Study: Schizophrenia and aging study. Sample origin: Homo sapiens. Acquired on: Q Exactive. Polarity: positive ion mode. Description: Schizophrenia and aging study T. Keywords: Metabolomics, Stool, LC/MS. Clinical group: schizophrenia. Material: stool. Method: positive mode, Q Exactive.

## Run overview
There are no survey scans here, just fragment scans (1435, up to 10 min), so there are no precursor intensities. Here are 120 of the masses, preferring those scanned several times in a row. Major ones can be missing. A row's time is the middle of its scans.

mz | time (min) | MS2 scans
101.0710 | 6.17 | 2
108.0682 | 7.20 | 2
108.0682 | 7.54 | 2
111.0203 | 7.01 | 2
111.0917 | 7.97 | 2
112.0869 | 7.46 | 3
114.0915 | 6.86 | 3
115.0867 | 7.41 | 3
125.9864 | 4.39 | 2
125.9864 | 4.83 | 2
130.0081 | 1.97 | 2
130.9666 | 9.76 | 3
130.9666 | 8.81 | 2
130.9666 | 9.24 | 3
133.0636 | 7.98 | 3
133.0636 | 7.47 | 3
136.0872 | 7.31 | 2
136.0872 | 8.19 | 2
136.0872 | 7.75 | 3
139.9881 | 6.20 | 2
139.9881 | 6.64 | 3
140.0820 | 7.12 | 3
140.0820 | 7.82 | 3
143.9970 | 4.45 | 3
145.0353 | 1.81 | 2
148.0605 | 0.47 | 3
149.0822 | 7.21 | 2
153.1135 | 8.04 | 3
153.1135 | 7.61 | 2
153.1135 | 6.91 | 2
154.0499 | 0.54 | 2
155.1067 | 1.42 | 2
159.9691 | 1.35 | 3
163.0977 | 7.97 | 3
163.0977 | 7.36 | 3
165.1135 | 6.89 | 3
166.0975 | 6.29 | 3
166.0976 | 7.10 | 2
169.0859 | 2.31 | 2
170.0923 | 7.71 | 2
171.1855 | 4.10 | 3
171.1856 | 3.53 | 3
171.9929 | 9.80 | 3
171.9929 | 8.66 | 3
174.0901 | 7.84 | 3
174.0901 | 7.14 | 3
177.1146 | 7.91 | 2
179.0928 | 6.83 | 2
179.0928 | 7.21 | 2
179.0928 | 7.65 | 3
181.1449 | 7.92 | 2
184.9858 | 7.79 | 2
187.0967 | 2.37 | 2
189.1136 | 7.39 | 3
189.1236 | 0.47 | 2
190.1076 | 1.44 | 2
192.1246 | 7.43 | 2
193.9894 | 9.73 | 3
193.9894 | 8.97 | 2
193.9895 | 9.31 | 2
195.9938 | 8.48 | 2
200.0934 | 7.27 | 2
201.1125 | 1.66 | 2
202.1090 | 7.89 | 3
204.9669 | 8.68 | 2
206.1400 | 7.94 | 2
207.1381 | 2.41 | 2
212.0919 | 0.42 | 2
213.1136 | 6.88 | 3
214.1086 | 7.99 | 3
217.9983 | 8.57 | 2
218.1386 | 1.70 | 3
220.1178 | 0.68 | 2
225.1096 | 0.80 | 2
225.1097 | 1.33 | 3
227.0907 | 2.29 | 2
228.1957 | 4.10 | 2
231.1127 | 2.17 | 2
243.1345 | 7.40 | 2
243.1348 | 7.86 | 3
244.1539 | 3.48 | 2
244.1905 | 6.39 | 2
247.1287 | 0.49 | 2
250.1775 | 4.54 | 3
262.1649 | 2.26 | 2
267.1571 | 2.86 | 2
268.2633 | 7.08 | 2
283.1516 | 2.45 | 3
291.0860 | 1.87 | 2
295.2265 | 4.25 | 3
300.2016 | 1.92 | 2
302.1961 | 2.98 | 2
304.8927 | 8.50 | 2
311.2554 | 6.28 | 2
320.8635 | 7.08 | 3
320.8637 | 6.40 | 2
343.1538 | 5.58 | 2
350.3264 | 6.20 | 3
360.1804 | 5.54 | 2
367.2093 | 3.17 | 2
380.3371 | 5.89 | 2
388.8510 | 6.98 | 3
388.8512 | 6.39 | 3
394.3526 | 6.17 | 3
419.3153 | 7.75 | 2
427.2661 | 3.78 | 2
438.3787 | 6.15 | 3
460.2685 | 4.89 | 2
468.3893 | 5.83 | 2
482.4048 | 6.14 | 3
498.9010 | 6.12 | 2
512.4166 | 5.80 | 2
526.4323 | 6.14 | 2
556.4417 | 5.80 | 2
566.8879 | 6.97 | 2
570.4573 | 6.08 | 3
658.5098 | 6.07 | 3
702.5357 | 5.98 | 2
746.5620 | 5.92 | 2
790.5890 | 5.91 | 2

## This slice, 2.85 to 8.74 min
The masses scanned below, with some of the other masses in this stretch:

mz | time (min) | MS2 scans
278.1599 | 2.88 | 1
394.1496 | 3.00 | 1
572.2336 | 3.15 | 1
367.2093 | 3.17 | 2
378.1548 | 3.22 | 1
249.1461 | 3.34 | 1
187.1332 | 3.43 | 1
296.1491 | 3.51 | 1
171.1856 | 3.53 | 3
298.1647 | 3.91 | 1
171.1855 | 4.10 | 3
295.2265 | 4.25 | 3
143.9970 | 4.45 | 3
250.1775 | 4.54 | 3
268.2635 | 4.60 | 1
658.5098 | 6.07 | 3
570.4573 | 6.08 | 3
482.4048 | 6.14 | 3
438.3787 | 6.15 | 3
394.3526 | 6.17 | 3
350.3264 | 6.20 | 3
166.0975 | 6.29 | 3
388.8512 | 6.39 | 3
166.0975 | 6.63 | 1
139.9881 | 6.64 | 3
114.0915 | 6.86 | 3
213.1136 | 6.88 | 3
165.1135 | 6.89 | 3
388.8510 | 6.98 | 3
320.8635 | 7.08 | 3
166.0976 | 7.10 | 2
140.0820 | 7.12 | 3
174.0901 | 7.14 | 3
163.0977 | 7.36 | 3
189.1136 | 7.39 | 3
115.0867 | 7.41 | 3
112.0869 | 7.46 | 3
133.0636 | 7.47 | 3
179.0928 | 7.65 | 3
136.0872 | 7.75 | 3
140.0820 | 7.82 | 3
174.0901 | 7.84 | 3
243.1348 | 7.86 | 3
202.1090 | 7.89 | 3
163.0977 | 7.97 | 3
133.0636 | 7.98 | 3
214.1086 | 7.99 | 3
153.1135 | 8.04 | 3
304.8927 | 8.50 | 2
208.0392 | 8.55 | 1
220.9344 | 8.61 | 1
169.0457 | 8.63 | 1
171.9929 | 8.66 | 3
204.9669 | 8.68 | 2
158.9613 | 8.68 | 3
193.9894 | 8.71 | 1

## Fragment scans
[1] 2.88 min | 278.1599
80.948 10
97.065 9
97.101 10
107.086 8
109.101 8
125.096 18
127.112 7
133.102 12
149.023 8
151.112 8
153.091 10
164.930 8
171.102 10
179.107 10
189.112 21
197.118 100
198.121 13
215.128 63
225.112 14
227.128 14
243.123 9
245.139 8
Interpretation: Ion C12H24NO6+, likely [M+NH4]+ of C12H20O6; structure open.
Annotated peaks: 243.123: C12H19O5+ (loss of H2O + NH3) | 225.112: C12H17O4+ (loss of 2 H2O + NH3) | 215.128: C11H19O4+ (loss of CH5NO2) | 197.118: C11H17O3+ | 189.112: C9H17O4+ (loss of C3H7NO2) | 179.107: C11H15O2+ | 171.102: C9H15O3+ (loss of C3H9NO3) | 153.091: C9H13O2+ | 151.112: C10H15O+ | 149.023: C8H5O3+ | 133.102: C10H13+ | 127.112: C8H15O+ (loss of C4H9NO5) | 125.096: C8H13O+ (loss of C4H11NO5) | 109.101: C8H13+ (loss of C4H11NO6) | 107.086: C8H11+ | 97.101: C7H13+ (loss of C5H11NO6) | 97.065: C6H9O+ (loss of C6H15NO5)
Possible structures for C12H20O6 [M+NH4]+ (probability): O=C(O)CCCCCCCC(=O)CC(O)C(=O)O (in silico), p=14% | 8-[(2S,4S)-2,4-dihydroxy-3-oxooxolan-2-yl]octanoic acid, O=C(O)CCCCCCCC1(O)OCC(O)C1=O, p=9% | other, p=77%

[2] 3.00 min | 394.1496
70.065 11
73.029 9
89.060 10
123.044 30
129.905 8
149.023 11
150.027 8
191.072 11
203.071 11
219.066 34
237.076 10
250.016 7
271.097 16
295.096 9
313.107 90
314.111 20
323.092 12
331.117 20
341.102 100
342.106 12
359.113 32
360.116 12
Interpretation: Ion C19H24NO8+, likely [M+NH4]+ of C19H20O8; structure open.
Annotated peaks: 359.113: C19H19O7+ (loss of H2O + NH3) | 341.102: C19H17O6+ (loss of 2 H2O + NH3) | 331.117: C18H19O6+ (loss of CH5NO2) | 323.092: C19H15O5+ | 313.107: C18H17O5+ | 295.096: C18H15O4+ | 271.097: C16H15O4+ (loss of C3H9NO4) | 237.076: C12H13O5+ (loss of C7H11NO3) | 219.066: C12H11O4+ (loss of C7H13NO4) | 203.071: C12H11O3+ (loss of C7H13NO5) | 149.023: C8H5O3+ | 123.044: C7H7O2+ | 89.060: C4H9O2+ | 73.029: C3H5O2+

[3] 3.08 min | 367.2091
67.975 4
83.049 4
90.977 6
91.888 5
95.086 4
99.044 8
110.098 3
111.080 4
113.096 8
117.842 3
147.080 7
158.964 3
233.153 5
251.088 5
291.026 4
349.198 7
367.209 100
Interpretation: The ion is C18H32NaO6+.
Annotated peaks: 367.209: C18H32NaO6+ (precursor) | 349.198: C18H30NaO5+ (loss of H2O) | 147.080: C10H11O+ | 113.096: C7H13O+ | 111.080: C7H11O+ | 99.044: C5H7O2+ | 95.086: C7H11+ | 83.049: C5H7O+

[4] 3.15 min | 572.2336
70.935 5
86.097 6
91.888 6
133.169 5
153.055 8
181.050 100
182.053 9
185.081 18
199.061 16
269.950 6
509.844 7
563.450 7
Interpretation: Ion C26H38NO13+, likely [M+NH4]+ of C26H34O13; structure open.
Annotated peaks: 199.061: C9H11O5+ | 185.081: C9H13O4+ | 181.050: C9H9O4+ | 153.055: C8H9O3+
Possible structures for C26H34O13 [M+NH4]+ (probability): COc1cc(C(=O)OCC2OC(Oc3c(OC)cc(CCCO)cc3OC)C(O)C(O)C2O)cc(OC)c1O (in silico), p=8% | COc1cc(C(=O)OCC2OC(Oc3c(OC)cc(CC(C)O)cc3OC)C(O)C(O)C2O)cc(OC)c1O (in silico), p=3% | other, p=89%

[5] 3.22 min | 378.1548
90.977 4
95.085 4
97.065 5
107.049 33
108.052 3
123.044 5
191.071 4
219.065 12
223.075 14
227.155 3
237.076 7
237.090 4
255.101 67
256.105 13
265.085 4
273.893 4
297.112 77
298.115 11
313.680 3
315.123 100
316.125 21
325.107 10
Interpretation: Ion C19H24NO7+, likely [M+NH4]+ of C19H20O7; structure open.
Annotated peaks: 325.107: C19H17O5+ (loss of 2 H2O + NH3) | 315.123: C18H19O5+ (loss of CH5NO2) | 297.112: C18H17O4+ | 255.101: C16H15O3+ (loss of C3H9NO4) | 237.076: C12H13O5+ (loss of C7H11NO2) | 219.065: C12H11O4+ (loss of C7H13NO3) | 123.044: C7H7O2+ | 107.049: C7H7O+ | 97.065: C6H9O+ | 95.085: C7H11+

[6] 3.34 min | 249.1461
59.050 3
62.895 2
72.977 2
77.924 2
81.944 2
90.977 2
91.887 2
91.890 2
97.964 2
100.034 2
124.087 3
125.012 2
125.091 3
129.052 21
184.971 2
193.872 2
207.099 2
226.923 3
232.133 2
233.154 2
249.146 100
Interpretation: Ion C13H22NaO3+, likely [M+Na]+ of C13H22O3; structure open. This ion alone may not settle the call.
Annotated peaks: 249.146: C13H22NaO3+ (precursor) | 207.099: C10H16NaO3+ (loss of C3H6) | 129.052: C4H10NaO3+ (loss of C9H12) | 59.050: C3H7O+ (loss of C10H15NaO2)

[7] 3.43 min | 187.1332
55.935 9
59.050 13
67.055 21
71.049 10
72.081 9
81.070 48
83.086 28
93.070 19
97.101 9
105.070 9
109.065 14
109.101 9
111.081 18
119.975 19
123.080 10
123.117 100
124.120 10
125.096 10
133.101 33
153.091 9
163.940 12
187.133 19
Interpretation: Ion C10H19O3+, likely [M+H]+ of C10H18O3; structure open.
Annotated peaks: 187.133: C10H19O3+ (precursor) | 153.091: C9H13O2+ | 133.101: C10H13+ (loss of 3 H2O) | 125.096: C8H13O+ (loss of C2H6O2) | 123.117: C9H15+ (loss of CH2O2 + H2O) | 123.080: C8H11O+ | 111.081: C7H11O+ (loss of C3H8O2) | 109.101: C8H13+ (loss of C2H6O3) | 109.065: C7H9O+ | 105.070: C8H9+ | 97.101: C7H13+ (loss of C3H6O3) | 93.070: C7H9+ | 83.086: C6H11+ (loss of C4H8O3) | 81.070: C6H9+ (loss of C4H10O3) | 71.049: C4H7O+ (loss of C6H12O2) | 67.055: C5H7+ (loss of C5H12O3) | 59.050: C3H7O+ (loss of C7H12O2)

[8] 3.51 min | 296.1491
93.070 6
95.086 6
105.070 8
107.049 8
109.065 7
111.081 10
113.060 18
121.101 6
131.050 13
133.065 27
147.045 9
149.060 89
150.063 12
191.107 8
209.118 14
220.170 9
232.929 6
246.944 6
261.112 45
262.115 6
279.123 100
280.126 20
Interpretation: Ion C15H22NO5+, likely [M+NH4]+ of C15H18O5; structure open.
Annotated peaks: 279.123: C15H19O5+ (loss of NH3) | 261.112: C15H17O4+ (loss of H2O + NH3) | 209.118: C12H17O3+ (loss of C3H5NO2) | 191.107: C12H15O2+ (loss of C3H7NO3) | 149.060: C9H9O2+ (loss of C6H13NO3) | 147.045: C9H7O2+ (loss of C6H15NO3) | 133.065: C9H9O+ (loss of C6H13NO4) | 131.050: C9H7O+ (loss of C6H15NO4) | 121.101: C9H13+ (loss of C6H9NO5) | 113.060: C6H9O2+ (loss of C9H13NO3) | 111.081: C7H11O+ (loss of C8H11NO4) | 109.065: C7H9O+ (loss of C8H13NO4) | 107.049: C7H7O+ (loss of C8H15NO4) | 105.070: C8H9+ (loss of C7H13NO5) | 95.086: C7H11+ | 93.070: C7H9+

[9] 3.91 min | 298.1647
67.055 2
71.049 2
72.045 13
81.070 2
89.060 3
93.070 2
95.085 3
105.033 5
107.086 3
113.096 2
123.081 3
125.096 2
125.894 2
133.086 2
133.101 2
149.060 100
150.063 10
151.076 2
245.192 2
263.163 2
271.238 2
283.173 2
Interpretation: Ion C15H24NO5+, likely [M+NH4]+ of C15H20O5; structure open.
Annotated peaks: 149.060: C9H9O2+ (loss of C6H15NO3) | 105.033: C7H5O+ (loss of C8H19NO4)
Possible structures (probability): 2-[2-(2-ethenoxyethoxy)ethoxy]ethyl benzoate, C=COCCOCCOCCOC(=O)c1ccccc1 as [M+NH4]+, p=21% | 2-[2-[2-(2-aminoethoxy)ethoxy]ethoxy]ethyl benzoate, NCCOCCOCCOCCOC(=O)c1ccccc1 as [M+H]+, p=4% | other, p=75%

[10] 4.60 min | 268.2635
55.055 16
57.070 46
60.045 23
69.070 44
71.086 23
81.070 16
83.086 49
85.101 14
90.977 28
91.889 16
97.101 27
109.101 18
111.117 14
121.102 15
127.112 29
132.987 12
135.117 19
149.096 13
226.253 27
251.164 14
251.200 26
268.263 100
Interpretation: The ion is C17H34NO+.
Annotated peaks: 268.263: C17H34NO+ (precursor) | 226.253: C15H32N+ (loss of C2H2O) | 135.117: C10H15+ | 127.112: C8H15O+ (loss of C9H19N) | 121.102: C9H13+ | 111.117: C8H15+ (loss of C9H19NO) | 109.101: C8H13+ (loss of C9H21NO) | 97.101: C7H13+ (loss of C10H21NO) | 85.101: C6H13+ (loss of C11H21NO) | 83.086: C6H11+ (loss of C11H23NO) | 81.070: C6H9+ (loss of C11H25NO) | 71.086: C5H11+ (loss of C12H23NO) | 69.070: C5H9+ (loss of C12H25NO) | 60.045: C2H6NO+ | 57.070: C4H9+ | 55.055: C4H7+
Possible structures for C17H33NO [M+H]+ (probability): N-[(E)-pentadec-2-enyl]acetamide, CCCCCCCCCCCCC=CCNC(C)=O, p=12% | other, p=88%

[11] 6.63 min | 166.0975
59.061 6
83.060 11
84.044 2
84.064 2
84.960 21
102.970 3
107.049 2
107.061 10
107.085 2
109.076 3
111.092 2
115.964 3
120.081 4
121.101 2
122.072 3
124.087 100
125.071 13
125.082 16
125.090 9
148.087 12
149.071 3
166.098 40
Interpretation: Ion C8H12N3O+, likely [M+H]+ of C8H11N3O; structure open.
Annotated peaks: 166.098: C8H12N3O+ (precursor) | 148.087: C8H10N3+ (loss of H2O) | 125.071: C6H9N2O+ (loss of C2H3N) | 124.087: C6H10N3+ (loss of C2H2O) | 107.061: C6H7N2+ (loss of C2H5NO) | 83.060: C4H7N2+ (loss of C4H5NO) | 59.061: C2H7N2+ (loss of C6H5NO)
Possible structures for C8H11N3O [M+H]+ (probability): N-(2,5-dimethylpyrimidin-4-yl)acetamide, CC(=O)Nc1nc(C)ncc1C (in silico), p=9% | CC(=O)Nc1cnc(C)nc1C (in silico), p=4% | CC(=O)Nc1nc(C)cnc1C (in silico), p=4% | other, p=83%

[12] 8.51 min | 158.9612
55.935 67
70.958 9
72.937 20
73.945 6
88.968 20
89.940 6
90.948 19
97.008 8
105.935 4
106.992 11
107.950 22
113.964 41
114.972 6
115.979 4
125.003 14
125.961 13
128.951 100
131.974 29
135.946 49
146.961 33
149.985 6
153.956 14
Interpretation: Likely inorganic or metal-containing ion.

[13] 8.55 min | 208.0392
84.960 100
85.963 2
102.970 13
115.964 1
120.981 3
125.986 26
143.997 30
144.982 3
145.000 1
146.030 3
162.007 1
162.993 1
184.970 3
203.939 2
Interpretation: Probably not a sample metabolite as such: calcium adduct ion, CaC7H10N3O2+.

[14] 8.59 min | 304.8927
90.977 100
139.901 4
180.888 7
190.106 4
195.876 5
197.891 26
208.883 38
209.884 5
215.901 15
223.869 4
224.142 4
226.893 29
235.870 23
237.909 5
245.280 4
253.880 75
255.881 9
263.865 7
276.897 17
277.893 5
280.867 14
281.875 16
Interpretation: Likely inorganic or metal-containing ion.

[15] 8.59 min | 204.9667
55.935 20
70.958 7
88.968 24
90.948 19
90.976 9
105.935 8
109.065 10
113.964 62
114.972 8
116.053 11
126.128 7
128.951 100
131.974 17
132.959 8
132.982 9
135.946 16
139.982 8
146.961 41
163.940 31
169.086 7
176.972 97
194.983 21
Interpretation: Likely inorganic or metal-containing ion.

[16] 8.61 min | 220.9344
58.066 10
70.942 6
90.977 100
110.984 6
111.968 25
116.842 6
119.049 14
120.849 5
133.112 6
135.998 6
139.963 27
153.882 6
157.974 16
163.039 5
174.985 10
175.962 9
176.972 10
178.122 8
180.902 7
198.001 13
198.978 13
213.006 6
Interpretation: Likely inorganic or metal-containing ion.

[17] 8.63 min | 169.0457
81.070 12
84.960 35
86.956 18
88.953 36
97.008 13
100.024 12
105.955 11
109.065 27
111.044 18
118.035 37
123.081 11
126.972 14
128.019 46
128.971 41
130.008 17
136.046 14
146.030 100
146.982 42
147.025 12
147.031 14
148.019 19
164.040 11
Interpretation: No formula scored well. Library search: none.

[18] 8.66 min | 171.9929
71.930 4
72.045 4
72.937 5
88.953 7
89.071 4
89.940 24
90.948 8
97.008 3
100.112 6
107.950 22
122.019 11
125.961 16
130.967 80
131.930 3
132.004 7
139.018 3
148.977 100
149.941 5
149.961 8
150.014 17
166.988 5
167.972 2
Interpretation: Likely inorganic or metal-containing ion.

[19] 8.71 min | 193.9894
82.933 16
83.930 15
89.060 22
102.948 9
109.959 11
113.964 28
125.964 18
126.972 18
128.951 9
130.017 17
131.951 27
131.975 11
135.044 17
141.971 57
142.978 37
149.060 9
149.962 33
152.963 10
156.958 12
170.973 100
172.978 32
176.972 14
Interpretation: Likely inorganic or metal-containing ion.

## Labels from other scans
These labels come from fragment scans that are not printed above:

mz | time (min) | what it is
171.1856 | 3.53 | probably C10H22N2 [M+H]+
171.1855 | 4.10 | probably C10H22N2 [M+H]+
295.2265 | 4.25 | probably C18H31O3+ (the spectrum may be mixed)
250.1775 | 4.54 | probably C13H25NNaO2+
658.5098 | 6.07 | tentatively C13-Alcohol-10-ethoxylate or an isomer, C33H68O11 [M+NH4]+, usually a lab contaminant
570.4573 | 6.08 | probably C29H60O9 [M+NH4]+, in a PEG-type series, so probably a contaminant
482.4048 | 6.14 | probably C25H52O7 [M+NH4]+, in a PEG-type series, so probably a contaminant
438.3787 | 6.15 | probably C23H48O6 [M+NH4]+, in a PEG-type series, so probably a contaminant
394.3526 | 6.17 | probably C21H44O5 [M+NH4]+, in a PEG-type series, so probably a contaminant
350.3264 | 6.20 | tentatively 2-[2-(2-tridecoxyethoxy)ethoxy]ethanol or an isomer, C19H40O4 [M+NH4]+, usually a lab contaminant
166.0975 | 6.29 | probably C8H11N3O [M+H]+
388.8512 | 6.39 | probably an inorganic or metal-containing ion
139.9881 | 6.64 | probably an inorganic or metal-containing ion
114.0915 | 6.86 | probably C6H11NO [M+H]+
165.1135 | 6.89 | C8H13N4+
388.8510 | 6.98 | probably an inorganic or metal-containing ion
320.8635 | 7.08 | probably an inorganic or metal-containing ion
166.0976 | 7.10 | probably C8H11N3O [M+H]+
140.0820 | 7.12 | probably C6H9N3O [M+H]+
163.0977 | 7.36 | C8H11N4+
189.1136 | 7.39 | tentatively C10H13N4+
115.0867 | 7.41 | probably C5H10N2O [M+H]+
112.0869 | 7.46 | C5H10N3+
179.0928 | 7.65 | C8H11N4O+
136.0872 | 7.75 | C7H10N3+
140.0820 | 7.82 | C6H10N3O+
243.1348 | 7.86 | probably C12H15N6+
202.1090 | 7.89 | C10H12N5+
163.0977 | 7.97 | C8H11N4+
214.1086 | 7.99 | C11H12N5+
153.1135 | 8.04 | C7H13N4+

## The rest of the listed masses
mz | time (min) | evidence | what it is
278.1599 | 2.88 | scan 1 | probably C12H20O6 [M+NH4]+
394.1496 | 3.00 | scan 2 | probably C19H20O8 [M+NH4]+
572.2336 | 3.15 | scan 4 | probably C26H34O13 [M+NH4]+
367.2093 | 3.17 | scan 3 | C18H32NaO6+
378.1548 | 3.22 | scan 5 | probably C19H20O7 [M+NH4]+
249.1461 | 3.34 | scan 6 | probably C13H22O3 [M+Na]+
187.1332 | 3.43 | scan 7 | probably C10H18O3 [M+H]+
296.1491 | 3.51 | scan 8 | probably C15H18O5 [M+NH4]+
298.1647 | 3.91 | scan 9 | probably C15H20O5 [M+NH4]+
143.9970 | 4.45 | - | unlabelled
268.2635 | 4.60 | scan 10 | C17H34NO+
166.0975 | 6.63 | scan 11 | probably C8H11N3O [M+H]+
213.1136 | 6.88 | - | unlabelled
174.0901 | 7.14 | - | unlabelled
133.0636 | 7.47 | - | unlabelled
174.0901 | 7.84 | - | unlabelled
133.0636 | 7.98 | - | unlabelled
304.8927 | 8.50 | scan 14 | probably an inorganic or metal-containing ion
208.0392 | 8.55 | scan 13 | probably a calcium adduct ion
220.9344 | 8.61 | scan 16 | probably an inorganic or metal-containing ion
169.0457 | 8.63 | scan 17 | unlabelled
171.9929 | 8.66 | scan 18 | probably an inorganic or metal-containing ion
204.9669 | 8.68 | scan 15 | probably an inorganic or metal-containing ion
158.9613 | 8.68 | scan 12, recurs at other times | probably an inorganic or metal-containing ion (perhaps background, or a peak's tail)
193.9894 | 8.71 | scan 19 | probably an inorganic or metal-containing ion